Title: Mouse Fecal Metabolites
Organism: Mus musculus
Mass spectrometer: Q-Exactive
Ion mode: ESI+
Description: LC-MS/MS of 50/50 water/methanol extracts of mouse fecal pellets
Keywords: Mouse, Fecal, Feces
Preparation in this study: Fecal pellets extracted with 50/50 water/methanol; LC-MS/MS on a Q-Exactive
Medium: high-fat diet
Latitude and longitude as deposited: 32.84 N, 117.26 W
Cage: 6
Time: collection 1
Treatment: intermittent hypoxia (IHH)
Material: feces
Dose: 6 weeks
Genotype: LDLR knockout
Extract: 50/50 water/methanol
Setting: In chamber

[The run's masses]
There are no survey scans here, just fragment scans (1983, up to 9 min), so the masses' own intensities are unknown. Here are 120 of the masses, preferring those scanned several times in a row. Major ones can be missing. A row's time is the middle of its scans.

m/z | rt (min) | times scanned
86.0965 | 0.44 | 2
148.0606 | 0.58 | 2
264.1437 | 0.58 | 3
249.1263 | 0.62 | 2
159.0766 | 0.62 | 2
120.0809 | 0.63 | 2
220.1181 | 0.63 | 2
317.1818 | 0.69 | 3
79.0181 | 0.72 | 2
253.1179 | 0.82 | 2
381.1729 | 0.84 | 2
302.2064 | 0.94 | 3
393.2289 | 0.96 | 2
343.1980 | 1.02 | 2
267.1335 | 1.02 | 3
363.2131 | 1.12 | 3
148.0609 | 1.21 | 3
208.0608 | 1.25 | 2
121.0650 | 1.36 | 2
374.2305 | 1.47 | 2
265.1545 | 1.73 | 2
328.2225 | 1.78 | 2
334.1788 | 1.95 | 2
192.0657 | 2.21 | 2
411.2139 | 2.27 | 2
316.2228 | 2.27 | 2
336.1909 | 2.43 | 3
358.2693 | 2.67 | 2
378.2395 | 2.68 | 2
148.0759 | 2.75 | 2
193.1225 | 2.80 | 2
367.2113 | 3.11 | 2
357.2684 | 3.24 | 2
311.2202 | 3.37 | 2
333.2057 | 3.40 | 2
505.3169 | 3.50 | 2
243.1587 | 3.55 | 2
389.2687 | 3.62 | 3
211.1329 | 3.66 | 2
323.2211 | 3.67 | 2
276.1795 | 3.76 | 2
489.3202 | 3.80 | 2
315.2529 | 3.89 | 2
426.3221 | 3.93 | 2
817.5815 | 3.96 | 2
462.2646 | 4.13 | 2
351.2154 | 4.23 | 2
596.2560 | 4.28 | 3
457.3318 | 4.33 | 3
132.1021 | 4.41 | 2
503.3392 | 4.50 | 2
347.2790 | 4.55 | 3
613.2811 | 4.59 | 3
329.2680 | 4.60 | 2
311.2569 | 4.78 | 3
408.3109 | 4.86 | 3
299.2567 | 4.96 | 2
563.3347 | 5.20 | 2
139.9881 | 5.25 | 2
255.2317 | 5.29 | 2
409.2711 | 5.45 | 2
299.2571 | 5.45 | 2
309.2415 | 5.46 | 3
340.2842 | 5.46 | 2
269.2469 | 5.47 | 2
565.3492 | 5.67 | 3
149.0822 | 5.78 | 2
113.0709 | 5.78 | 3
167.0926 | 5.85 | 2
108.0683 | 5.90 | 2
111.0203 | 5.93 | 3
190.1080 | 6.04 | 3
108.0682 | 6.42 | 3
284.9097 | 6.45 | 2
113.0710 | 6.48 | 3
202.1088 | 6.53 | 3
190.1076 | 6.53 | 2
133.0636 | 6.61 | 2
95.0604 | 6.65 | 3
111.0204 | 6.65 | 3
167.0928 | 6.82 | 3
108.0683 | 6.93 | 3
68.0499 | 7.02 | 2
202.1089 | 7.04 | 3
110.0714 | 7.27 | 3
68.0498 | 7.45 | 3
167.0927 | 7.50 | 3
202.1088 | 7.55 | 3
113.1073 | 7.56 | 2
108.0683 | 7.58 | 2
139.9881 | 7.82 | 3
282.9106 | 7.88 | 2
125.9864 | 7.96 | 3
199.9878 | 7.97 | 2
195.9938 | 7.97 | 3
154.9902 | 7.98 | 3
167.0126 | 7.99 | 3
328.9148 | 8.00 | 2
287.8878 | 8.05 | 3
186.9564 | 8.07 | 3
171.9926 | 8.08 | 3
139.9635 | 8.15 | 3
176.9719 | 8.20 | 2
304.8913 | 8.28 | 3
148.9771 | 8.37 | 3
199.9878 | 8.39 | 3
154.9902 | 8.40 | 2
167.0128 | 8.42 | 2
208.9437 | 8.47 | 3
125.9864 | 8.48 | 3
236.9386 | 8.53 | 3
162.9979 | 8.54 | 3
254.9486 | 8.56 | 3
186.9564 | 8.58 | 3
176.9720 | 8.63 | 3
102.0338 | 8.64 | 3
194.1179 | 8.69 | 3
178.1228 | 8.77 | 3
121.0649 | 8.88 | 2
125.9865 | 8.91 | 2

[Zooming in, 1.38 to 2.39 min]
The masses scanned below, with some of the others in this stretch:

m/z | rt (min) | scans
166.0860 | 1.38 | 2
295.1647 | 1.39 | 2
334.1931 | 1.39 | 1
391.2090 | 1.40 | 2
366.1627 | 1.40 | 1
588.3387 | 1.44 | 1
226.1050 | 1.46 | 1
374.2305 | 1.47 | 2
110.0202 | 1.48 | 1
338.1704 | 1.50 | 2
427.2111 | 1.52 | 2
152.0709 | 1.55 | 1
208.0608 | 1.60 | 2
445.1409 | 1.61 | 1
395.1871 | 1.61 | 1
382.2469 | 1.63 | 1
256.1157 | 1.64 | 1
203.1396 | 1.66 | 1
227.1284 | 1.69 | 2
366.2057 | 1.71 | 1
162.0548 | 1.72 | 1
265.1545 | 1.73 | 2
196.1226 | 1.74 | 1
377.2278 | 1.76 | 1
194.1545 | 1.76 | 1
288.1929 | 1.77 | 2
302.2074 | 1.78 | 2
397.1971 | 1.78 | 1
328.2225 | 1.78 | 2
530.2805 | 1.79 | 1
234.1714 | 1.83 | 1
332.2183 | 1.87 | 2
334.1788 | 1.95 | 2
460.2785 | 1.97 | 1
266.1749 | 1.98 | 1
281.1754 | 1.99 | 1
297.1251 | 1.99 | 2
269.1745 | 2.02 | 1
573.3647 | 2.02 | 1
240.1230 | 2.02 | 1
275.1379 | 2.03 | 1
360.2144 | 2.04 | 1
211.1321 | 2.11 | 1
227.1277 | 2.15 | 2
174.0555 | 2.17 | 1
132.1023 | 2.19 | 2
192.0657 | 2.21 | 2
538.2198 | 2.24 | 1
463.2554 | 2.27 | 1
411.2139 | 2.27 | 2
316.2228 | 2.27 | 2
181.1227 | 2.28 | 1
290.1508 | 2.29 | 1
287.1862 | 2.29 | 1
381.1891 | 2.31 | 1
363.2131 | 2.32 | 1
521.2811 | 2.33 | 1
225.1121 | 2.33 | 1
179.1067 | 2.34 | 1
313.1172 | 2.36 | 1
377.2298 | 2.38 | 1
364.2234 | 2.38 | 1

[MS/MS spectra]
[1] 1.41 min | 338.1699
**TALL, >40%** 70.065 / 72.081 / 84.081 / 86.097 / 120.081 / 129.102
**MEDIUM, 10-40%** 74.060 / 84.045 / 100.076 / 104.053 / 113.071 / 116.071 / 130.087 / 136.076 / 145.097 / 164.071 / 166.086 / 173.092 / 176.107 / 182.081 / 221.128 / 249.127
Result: C16H24N3O5+; most likely C16H23N3O5 as [M+H]+. No structure assigned.
Assigned peaks: 70.065: C4H8N+ | 72.081: C4H10N+ | 74.060: C3H8NO+ | 84.045: C4H6NO+ | 84.081: C5H10N+ | 86.097: C5H12N+ | 100.076: C5H10NO+ | 113.071: C5H9N2O+ | 116.071: C5H10NO2+ | 120.081: C8H10N+ | 129.102: C6H13N2O+ | 130.087: C6H12NO2+ | 136.076: C8H10NO+ | 145.097: C6H13N2O2+ | 164.071: C9H10NO2+ | 166.086: C9H12NO2+ | 173.092: C7H13N2O3+ | 176.107: C11H14NO+ | 182.081: C9H12NO3+ | 221.128: C12H17N2O2+

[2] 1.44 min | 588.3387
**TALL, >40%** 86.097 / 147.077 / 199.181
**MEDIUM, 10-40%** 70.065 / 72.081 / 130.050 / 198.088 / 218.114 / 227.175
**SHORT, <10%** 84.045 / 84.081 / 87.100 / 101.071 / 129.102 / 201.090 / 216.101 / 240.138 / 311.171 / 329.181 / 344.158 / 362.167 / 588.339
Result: C25H46N7O9+; most likely C25H45N7O9 as [M+H]+. No structure assigned. Class: Polypeptides.
Assigned peaks: 70.065: C4H8N+ | 72.081: C4H10N+ | 84.045: C4H6NO+ | 84.081: C5H10N+ | 86.097: C5H12N+ | 101.071: C4H9N2O+ | 129.102: C6H13N2O+ | 130.050: C5H8NO3+ | 147.077: C5H11N2O3+ | 198.088: C8H12N3O3+ | 199.181: C11H23N2O+ | 201.090: C13H13O2+ | 216.101: C13H14NO2+ | 227.175: C12H23N2O2+ | 240.138: C16H18NO+ | 344.158: C13H22N5O6+ | 362.167: C13H24N5O7+ | 588.339: C25H46N7O9+ (precursor)

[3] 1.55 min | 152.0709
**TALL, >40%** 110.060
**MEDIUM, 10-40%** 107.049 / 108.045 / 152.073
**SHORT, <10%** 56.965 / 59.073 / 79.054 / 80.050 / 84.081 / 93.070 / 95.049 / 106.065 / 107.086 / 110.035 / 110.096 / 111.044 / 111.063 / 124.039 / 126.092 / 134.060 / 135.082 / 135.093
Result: The ion is C8H10NO2+. May be an in-source fragment.
Assigned peaks: 79.054: C6H7+ | 80.050: C5H6N+ | 93.070: C7H9+ | 95.049: C6H7O+ | 106.065: C7H8N+ | 107.049: C7H7O+ | 108.045: C6H6NO+ | 110.060: C6H8NO+ | 124.039: C6H6NO2+ | 134.060: C8H8NO+

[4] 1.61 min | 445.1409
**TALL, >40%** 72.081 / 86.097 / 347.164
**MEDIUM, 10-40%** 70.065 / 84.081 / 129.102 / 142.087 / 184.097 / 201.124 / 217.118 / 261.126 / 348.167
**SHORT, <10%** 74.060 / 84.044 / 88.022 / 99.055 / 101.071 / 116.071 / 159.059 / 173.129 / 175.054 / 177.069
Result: C15H30N2O9PS+; most likely C15H29N2O9PS as [M+H]+. No structure assigned.
Assigned peaks: 70.065: C4H8N+ | 72.081: C4H10N+ | 74.060: C3H8NO+ | 84.044: C4H6NO+ | 84.081: C5H10N+ | 86.097: C5H12N+ | 88.022: C3H6NS+ | 99.055: C4H7N2O+ | 101.071: C4H9N2O+ | 116.071: C5H10NO2+ | 129.102: C6H13N2O+ | 142.087: C7H12NO2+ | 159.059: C6H11N2OS+ | 173.129: C8H17N2O2+ | 184.097: C9H14NO3+ | 201.124: C9H17N2O3+ | 347.164: C15H27N2O5S+

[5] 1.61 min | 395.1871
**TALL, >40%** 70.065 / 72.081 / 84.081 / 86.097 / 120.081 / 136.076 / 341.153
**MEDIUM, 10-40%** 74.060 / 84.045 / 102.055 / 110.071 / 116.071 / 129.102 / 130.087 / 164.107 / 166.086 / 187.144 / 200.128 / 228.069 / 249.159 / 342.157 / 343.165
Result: By mass alone: 120.081 C8H10N+, 116.071 C5H10NO2+, 102.055 C4H8NO2+, 86.097 C5H12N+, 84.081 C5H10N+, 84.045 C4H6NO+, 74.060 C3H8NO+, 72.081 C4H10N+, 70.065 C4H8N+.

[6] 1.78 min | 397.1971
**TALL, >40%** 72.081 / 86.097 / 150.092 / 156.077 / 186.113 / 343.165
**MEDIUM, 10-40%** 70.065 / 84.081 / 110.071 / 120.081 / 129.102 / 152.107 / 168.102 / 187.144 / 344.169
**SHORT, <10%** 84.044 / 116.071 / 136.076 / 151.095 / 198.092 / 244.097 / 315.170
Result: C19H29N2O7+; most likely C19H28N2O7 as [M+H]+. No structure assigned.
Assigned peaks: 70.065: C4H8N+ | 72.081: C4H10N+ | 84.044: C4H6NO+ | 84.081: C5H10N+ | 86.097: C5H12N+ | 116.071: C5H10NO2+ | 120.081: C8H10N+ | 129.102: C6H13N2O+ | 136.076: C8H10NO+ | 150.092: C9H12NO+ | 152.107: C9H14NO+ | 168.102: C9H14NO2+ | 186.113: C9H16NO3+ | 187.144: C9H19N2O2+ | 198.092: C13H12NO+ | 315.170: C18H23N2O3+ | 343.165: C19H23N2O4+

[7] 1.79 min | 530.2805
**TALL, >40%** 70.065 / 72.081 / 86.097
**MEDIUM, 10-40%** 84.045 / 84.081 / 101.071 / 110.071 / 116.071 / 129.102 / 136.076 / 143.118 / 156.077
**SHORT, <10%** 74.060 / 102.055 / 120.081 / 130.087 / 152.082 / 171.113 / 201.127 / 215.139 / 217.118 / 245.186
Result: By mass alone: 120.081 C8H10N+, 116.071 C5H10NO2+, 102.055 C4H8NO2+, 101.071 C4H9N2O+, 86.097 C5H12N+, 84.081 C5H10N+, 84.045 C4H6NO+, 74.060 C3H8NO+, 72.081 C4H10N+, 70.065 C4H8N+.

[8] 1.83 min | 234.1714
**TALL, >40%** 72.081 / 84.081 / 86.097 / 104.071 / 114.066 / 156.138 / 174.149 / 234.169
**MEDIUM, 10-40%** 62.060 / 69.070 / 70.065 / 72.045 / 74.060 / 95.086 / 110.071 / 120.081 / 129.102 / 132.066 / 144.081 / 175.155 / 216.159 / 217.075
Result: C11H24NO4+; most likely C11H23NO4 as [M+H]+. No structure assigned.
Assigned peaks: 62.060: C2H8NO+ | 69.070: C5H9+ | 70.065: C4H8N+ | 72.045: C3H6NO+ | 72.081: C4H10N+ | 74.060: C3H8NO+ | 84.081: C5H10N+ | 86.097: C5H12N+ | 95.086: C7H11+ | 104.071: C4H10NO2+ | 120.081: C8H10N+ | 132.066: C5H10NO3+ | 156.138: C9H18NO+ | 174.149: C9H20NO2+ | 216.159: C11H22NO3+ | 234.169: C11H24NO4+ (precursor)
Structure candidates for C11H23NO4 [M+H]+, most likely first: 11% CCCCCC(O)C(CC(=O)O)NCCO (in silico) | 89% other

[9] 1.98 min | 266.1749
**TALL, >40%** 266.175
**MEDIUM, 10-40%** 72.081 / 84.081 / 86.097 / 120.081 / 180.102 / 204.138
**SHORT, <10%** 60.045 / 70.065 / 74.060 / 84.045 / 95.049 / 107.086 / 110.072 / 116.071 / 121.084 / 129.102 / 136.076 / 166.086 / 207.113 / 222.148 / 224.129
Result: The ion is C15H24NO3+.
Assigned peaks: 60.045: C2H6NO+ | 70.065: C4H8N+ | 72.081: C4H10N+ | 74.060: C3H8NO+ | 84.045: C4H6NO+ | 84.081: C5H10N+ | 86.097: C5H12N+ | 95.049: C6H7O+ | 107.086: C8H11+ | 116.071: C5H10NO2+ | 120.081: C8H10N+ | 136.076: C8H10NO+ | 166.086: C9H12NO2+ | 180.102: C10H14NO2+ | 204.138: C13H18NO+ | 222.148: C13H20NO2+ | 224.129: C12H18NO3+ | 266.175: C15H24NO3+ (precursor)

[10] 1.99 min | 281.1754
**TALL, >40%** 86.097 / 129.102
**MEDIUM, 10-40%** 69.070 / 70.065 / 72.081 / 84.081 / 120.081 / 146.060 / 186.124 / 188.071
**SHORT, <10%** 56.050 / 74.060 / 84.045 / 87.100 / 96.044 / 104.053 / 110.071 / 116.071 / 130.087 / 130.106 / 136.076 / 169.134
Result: By mass alone: 120.081 C8H10N+, 86.097 C5H12N+, 84.081 C5H10N+, 72.081 C4H10N+, 70.065 C4H8N+, 69.070 C5H9+, 56.050 C3H6N+.

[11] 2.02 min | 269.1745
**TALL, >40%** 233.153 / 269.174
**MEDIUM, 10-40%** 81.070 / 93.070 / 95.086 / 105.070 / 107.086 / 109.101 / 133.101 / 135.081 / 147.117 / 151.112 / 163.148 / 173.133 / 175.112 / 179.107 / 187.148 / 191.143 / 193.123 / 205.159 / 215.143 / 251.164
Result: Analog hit: Verrucarol | CC1=CC2OC3CC(O)C(C)(C2(CO)CC1)C31CO1 | [M+H]+ | delta +2.0157 | +H2. That gives C15H24O4 ([M+H]+). Treat the relationship as a lead only.
Assigned peaks: 81.070: C6H9+ | 93.070: C7H9+ | 95.086: C7H11+ | 105.070: C8H9+ | 107.086: C8H11+ | 109.101: C8H13+ | 133.101: C10H13+ | 135.081: C9H11O+ | 147.117: C11H15+ | 163.148: C12H19+ | 173.133: C13H17+ | 175.112: C12H15O+ | 187.148: C14H19+ | 191.143: C13H19O+ | 205.159: C14H21O+ | 215.143: C15H19O+ | 233.153: C15H21O2+ | 251.164: C15H23O3+ | 269.174: C15H25O4+ (precursor)

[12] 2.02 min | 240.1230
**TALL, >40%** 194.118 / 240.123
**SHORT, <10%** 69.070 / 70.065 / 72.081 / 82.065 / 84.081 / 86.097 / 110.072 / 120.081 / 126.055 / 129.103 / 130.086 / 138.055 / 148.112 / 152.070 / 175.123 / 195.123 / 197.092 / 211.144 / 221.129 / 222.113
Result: C12H18NO4+; most likely C12H17NO4 as [M+H]+. No structure assigned.
Assigned peaks: 70.065: C4H8N+ | 84.081: C5H10N+ | 86.097: C5H12N+ | 126.055: C6H8NO2+ | 138.055: C7H8NO2+ | 148.112: C10H14N+ | 152.070: C8H10NO2+ | 194.118: C11H16NO2+ | 222.113: C12H16NO3+ | 240.123: C12H18NO4+ (precursor)

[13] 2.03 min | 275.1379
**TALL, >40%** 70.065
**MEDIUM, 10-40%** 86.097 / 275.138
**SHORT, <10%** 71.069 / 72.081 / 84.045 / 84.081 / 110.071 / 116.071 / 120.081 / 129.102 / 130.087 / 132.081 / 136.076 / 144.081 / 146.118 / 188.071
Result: The ion is C15H19N2O3+.
Assigned peaks: 70.065: C4H8N+ | 72.081: C4H10N+ | 84.081: C5H10N+ | 86.097: C5H12N+ | 120.081: C8H10N+ | 129.102: C6H13N2O+ | 144.081: C10H10N+ | 275.138: C15H19N2O3+ (precursor)

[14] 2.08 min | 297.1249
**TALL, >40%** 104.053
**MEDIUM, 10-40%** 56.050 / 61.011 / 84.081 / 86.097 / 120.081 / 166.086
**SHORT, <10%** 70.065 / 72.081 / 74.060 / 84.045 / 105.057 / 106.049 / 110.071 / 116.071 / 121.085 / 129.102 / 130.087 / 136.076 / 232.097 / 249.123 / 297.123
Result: [M+H]+ of H-Met-Phe-OH (C14H20N2O3S); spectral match. CSCCC(N)C(=O)NC(Cc1ccccc1)C(=O)O.
Assigned peaks: 56.050: C3H6N+ | 61.011: C2H5S+ | 70.065: C4H8N+ | 72.081: C4H10N+ | 74.060: C3H8NO+ | 84.045: C4H6NO+ | 84.081: C5H10N+ | 86.097: C5H12N+ | 104.053: C4H10NS+ (*C(N)CCSC) | 116.071: C5H10NO2+ | 120.081: C8H10N+ phenylalanine immonium | 166.086: C9H12NO2+ (*NC(Cc1ccccc1)C(=O)O) | 232.097: C13H14NO3+ | 249.123: C13H17N2O3+

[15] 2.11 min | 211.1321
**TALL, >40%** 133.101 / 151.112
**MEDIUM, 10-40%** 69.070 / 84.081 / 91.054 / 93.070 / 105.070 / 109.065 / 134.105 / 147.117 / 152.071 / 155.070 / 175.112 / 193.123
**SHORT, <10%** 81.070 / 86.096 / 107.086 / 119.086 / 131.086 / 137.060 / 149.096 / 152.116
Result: Neutral formula C12H18O3 ([M+H]+); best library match Jasmonic acid, SMILES CCC=CCC1C(=O)CCC1CC(=O)O.
Assigned peaks: 69.070: C5H9+ (*CC=CCC) | 81.070: C6H9+ | 91.054: C7H7+ | 93.070: C7H9+ | 105.070: C8H9+ | 107.086: C8H11+ | 109.065: C7H9O+ | 119.086: C9H11+ | 131.086: C10H11+ | 133.101: C10H13+ | 137.060: C8H9O2+ | 147.117: C11H15+ | 149.096: C10H13O+ | 151.112: C10H15O+ (*C1CCC(=O)C1CC=CCC) | 155.070: C8H11O3+ (*CC1C(=O)CCC1CC(=O)O) | 175.112: C12H15O+ | 193.123: C12H17O2+

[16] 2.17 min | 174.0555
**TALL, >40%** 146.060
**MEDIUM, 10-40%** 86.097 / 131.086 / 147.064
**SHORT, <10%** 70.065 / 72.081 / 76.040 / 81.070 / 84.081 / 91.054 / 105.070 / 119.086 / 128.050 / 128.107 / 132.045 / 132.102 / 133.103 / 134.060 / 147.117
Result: The ion is C10H8NO2+.
Assigned peaks: 132.045: C8H6NO+ | 146.060: C9H8NO+
Structure candidates, most likely first: 9% N-Phenylmaleimide, O=C1C=CC(=O)N1c1ccccc1 as [M+H]+ | 6% (2-oxo-2,3-dihydro-1H-indol-3-yl)acetic acid, O=C(O)CC1C(O)=Nc2ccccc21 as [M+H-H2O]+ | 85% other

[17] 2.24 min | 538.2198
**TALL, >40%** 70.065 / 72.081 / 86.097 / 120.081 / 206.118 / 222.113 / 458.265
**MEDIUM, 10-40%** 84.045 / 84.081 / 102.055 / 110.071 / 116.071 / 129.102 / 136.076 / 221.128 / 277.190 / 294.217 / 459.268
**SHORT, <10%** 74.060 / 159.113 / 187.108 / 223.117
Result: Ion formula probably C25H36N3O8S+.
Assigned peaks: 70.065: C4H8N+ | 72.081: C4H10N+ | 74.060: C3H8NO+ | 84.045: C4H6NO+ | 84.081: C5H10N+ | 86.097: C5H12N+ | 102.055: C4H8NO2+ | 110.071: C5H8N3+ | 116.071: C5H10NO2+ | 120.081: C8H10N+ | 129.102: C6H13N2O+ | 136.076: C8H10NO+ | 159.113: C7H15N2O2+ | 187.108: C8H15N2O3+ | 206.118: C12H16NO2+ | 221.128: C12H17N2O2+ | 222.113: C12H16NO3+ | 277.190: C16H25N2O2+ | 294.217: C16H28N3O2+ | 458.265: C25H36N3O5+

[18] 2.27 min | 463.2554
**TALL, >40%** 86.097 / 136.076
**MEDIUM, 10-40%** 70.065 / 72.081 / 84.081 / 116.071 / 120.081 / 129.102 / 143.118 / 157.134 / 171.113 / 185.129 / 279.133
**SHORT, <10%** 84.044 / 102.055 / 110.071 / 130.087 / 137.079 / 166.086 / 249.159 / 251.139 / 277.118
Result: Ion formula probably C23H35N4O6+.
Assigned peaks: 70.065: C4H8N+ | 72.081: C4H10N+ | 84.044: C4H6NO+ | 84.081: C5H10N+ | 86.097: C5H12N+ | 102.055: C4H8NO2+ | 110.071: C5H8N3+ | 116.071: C5H10NO2+ | 120.081: C8H10N+ | 129.102: C6H13N2O+ | 130.087: C6H12NO2+ | 136.076: C8H10NO+ | 143.118: C7H15N2O+ | 157.134: C8H17N2O+ | 166.086: C9H12NO2+ | 171.113: C8H15N2O2+ | 185.129: C9H17N2O2+ | 249.159: C14H21N2O2+ | 251.139: C13H19N2O3+ | 277.118: C14H17N2O4+ | 279.133: C14H19N2O4+

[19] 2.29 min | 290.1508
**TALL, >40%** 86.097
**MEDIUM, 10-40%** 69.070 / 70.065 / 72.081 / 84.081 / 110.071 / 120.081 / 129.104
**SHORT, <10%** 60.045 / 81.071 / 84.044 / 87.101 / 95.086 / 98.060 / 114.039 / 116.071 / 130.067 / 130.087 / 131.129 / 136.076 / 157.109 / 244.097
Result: By mass alone: 131.129 C5H15N4+, 120.081 C8H10N+, 116.071 C5H10NO2+, 95.086 C7H11+, 86.097 C5H12N+, 84.081 C5H10N+, 84.044 C4H6NO+, 81.071 C6H9+, 72.081 C4H10N+, 70.065 C4H8N+, 69.070 C5H9+, 60.045 C2H6NO+. Tentative formulas, best first: C15H20N3O3+ 0.15.

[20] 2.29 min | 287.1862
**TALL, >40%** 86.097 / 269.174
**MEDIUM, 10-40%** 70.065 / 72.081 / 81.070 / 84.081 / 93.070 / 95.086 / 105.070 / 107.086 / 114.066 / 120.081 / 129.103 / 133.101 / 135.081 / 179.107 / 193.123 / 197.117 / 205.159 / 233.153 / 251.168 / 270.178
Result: Best formula C16H22N4O as [M+H]+; not identified further.
Assigned peaks: 70.065: C4H8N+ | 72.081: C4H10N+ | 81.070: C6H9+ | 84.081: C5H10N+ | 86.097: C5H12N+ | 93.070: C7H9+ | 95.086: C7H11+ | 105.070: C8H9+ | 107.086: C8H11+ | 114.066: C4H8N3O+ | 120.081: C8H10N+ | 129.103: C6H13N2O+ | 133.101: C10H13+ | 135.081: C9H11O+ | 205.159: C14H21O+ | 269.174: C16H21N4+

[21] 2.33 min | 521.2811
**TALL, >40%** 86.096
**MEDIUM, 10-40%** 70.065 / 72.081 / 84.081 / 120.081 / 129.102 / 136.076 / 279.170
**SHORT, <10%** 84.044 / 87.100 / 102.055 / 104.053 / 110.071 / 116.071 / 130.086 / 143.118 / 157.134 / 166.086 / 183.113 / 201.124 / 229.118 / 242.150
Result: Ion formula probably C22H41N4O10+. Another ion of the same compound would help confirm this.
Assigned peaks: 70.065: C4H8N+ | 72.081: C4H10N+ | 84.044: C4H6NO+ | 84.081: C5H10N+ | 86.096: C5H12N+ | 102.055: C4H8NO2+ | 110.071: C5H8N3+ | 116.071: C5H10NO2+ | 120.081: C8H10N+ | 129.102: C6H13N2O+ | 136.076: C8H10NO+ | 157.134: C8H17N2O+ | 166.086: C9H12NO2+ | 201.124: C9H17N2O3+ | 279.170: C15H23N2O3+

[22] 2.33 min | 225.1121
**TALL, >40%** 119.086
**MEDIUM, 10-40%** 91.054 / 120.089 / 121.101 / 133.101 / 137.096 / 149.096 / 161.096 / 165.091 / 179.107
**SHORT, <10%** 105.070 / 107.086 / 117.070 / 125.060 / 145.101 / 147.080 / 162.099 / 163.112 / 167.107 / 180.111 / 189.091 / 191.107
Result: The ion is C12H17O4+.
Assigned peaks: 91.054: C7H7+ | 105.070: C8H9+ | 107.086: C8H11+ | 117.070: C9H9+ | 119.086: C9H11+ | 125.060: C7H9O2+ | 133.101: C10H13+ | 137.096: C9H13O+ | 145.101: C11H13+ | 147.080: C10H11O+ | 149.096: C10H13O+ | 161.096: C11H13O+ | 163.112: C11H15O+ | 165.091: C10H13O2+ | 167.107: C10H15O2+ | 179.107: C11H15O2+ | 189.091: C12H13O2+

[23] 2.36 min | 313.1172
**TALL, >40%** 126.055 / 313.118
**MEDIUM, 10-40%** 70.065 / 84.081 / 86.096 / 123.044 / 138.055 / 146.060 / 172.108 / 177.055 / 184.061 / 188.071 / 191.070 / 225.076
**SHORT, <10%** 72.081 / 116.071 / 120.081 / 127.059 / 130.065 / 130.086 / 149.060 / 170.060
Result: C17H17N2O4+; most likely C17H16N2O4 as [M+H]+. No structure assigned.
Assigned peaks: 70.065: C4H8N+ | 72.081: C4H10N+ | 84.081: C5H10N+ | 116.071: C5H10NO2+ | 120.081: C8H10N+ | 123.044: C7H7O2+ | 126.055: C6H8NO2+ | 130.065: C9H8N+ | 138.055: C7H8NO2+ | 146.060: C9H8NO+ | 149.060: C9H9O2+ | 170.060: C11H8NO+ | 177.055: C10H9O3+ | 184.061: C8H10NO4+ | 188.071: C11H10NO2+ | 191.070: C11H11O3+ | 313.118: C17H17N2O4+ (precursor)
Structure candidates for C17H16N2O4 [M+H]+, most likely first: 50% Calipyridone C, Cc1cc(O)cc(=O)n1C(Cc1c[nH]c2ccccc12)C(=O)O | 3% 2-(2,6-dihydroxyanilino)-3-(1H-indol-3-yl)propanoic acid, O=C(O)C(Cc1c[nH]c2ccccc12)Nc1c(O)cccc1O | 47% other

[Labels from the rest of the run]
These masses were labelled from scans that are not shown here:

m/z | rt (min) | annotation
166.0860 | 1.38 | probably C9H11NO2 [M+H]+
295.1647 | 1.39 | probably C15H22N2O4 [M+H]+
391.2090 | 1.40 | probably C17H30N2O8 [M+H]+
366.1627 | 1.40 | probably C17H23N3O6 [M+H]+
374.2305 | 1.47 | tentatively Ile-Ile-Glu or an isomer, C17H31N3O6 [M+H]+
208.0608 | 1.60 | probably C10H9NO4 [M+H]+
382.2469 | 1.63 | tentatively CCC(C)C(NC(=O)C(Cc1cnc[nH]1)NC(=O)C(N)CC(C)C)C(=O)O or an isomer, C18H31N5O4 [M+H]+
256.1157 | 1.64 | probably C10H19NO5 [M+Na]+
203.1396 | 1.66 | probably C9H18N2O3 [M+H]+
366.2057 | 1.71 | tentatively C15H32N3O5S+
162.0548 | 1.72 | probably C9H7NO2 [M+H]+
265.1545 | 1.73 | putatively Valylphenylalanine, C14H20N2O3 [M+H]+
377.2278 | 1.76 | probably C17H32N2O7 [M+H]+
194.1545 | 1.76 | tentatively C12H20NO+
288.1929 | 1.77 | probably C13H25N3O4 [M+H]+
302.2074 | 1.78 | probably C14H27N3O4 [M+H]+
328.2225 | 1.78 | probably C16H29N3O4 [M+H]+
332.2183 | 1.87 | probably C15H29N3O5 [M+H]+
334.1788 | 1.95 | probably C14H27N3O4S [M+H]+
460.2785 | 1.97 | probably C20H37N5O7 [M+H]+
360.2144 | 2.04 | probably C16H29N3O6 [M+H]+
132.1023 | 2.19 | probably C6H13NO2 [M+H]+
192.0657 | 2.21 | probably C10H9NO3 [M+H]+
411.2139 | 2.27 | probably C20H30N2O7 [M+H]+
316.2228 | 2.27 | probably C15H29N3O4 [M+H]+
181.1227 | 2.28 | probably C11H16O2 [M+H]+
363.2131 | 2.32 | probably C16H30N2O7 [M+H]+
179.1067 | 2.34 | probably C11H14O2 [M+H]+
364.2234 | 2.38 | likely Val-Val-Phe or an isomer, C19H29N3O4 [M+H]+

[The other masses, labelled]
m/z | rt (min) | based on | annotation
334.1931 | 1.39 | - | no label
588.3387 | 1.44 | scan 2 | probably C25H45N7O9 [M+H]+
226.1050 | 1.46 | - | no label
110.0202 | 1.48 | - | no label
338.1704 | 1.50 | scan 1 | probably C16H23N3O5 [M+H]+
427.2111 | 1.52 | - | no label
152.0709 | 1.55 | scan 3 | C8H10NO2+
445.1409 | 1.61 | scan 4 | probably C15H29N2O9PS [M+H]+
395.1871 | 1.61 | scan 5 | no label
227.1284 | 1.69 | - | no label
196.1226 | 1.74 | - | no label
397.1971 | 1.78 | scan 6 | probably C19H28N2O7 [M+H]+
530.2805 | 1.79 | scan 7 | no label
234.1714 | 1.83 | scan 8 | probably C11H23NO4 [M+H]+
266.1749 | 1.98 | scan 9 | C15H24NO3+
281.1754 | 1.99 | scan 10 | no label
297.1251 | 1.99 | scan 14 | putatively H-Met-Phe-OH, C14H20N2O3S [M+H]+
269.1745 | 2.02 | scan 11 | probably C15H24O4 [M+H]+
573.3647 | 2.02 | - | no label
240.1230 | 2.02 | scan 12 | probably C12H17NO4 [M+H]+
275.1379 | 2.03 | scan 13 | C15H19N2O3+
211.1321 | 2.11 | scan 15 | putatively Jasmonic acid, C12H18O3 [M+H]+
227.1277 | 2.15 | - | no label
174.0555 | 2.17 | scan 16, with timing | probably [M+H-H2O]+ of the molecule that gives 192.0657 (C10H9NO3)
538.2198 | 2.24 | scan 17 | tentatively C25H36N3O8S+
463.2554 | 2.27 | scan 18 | tentatively C23H35N4O6+
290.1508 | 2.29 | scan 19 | no label
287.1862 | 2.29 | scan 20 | probably C16H22N4O [M+H]+
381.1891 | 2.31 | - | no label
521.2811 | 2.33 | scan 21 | tentatively C22H41N4O10+
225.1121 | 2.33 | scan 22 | C12H17O4+
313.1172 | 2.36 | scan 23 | probably C17H16N2O4 [M+H]+
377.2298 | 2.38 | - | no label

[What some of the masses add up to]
- At 2.21 min, 2 masses probably come from one molecule, C10H9NO3: 192.0657 [M+H]+ and 174.0555 [M+H-H2O]+.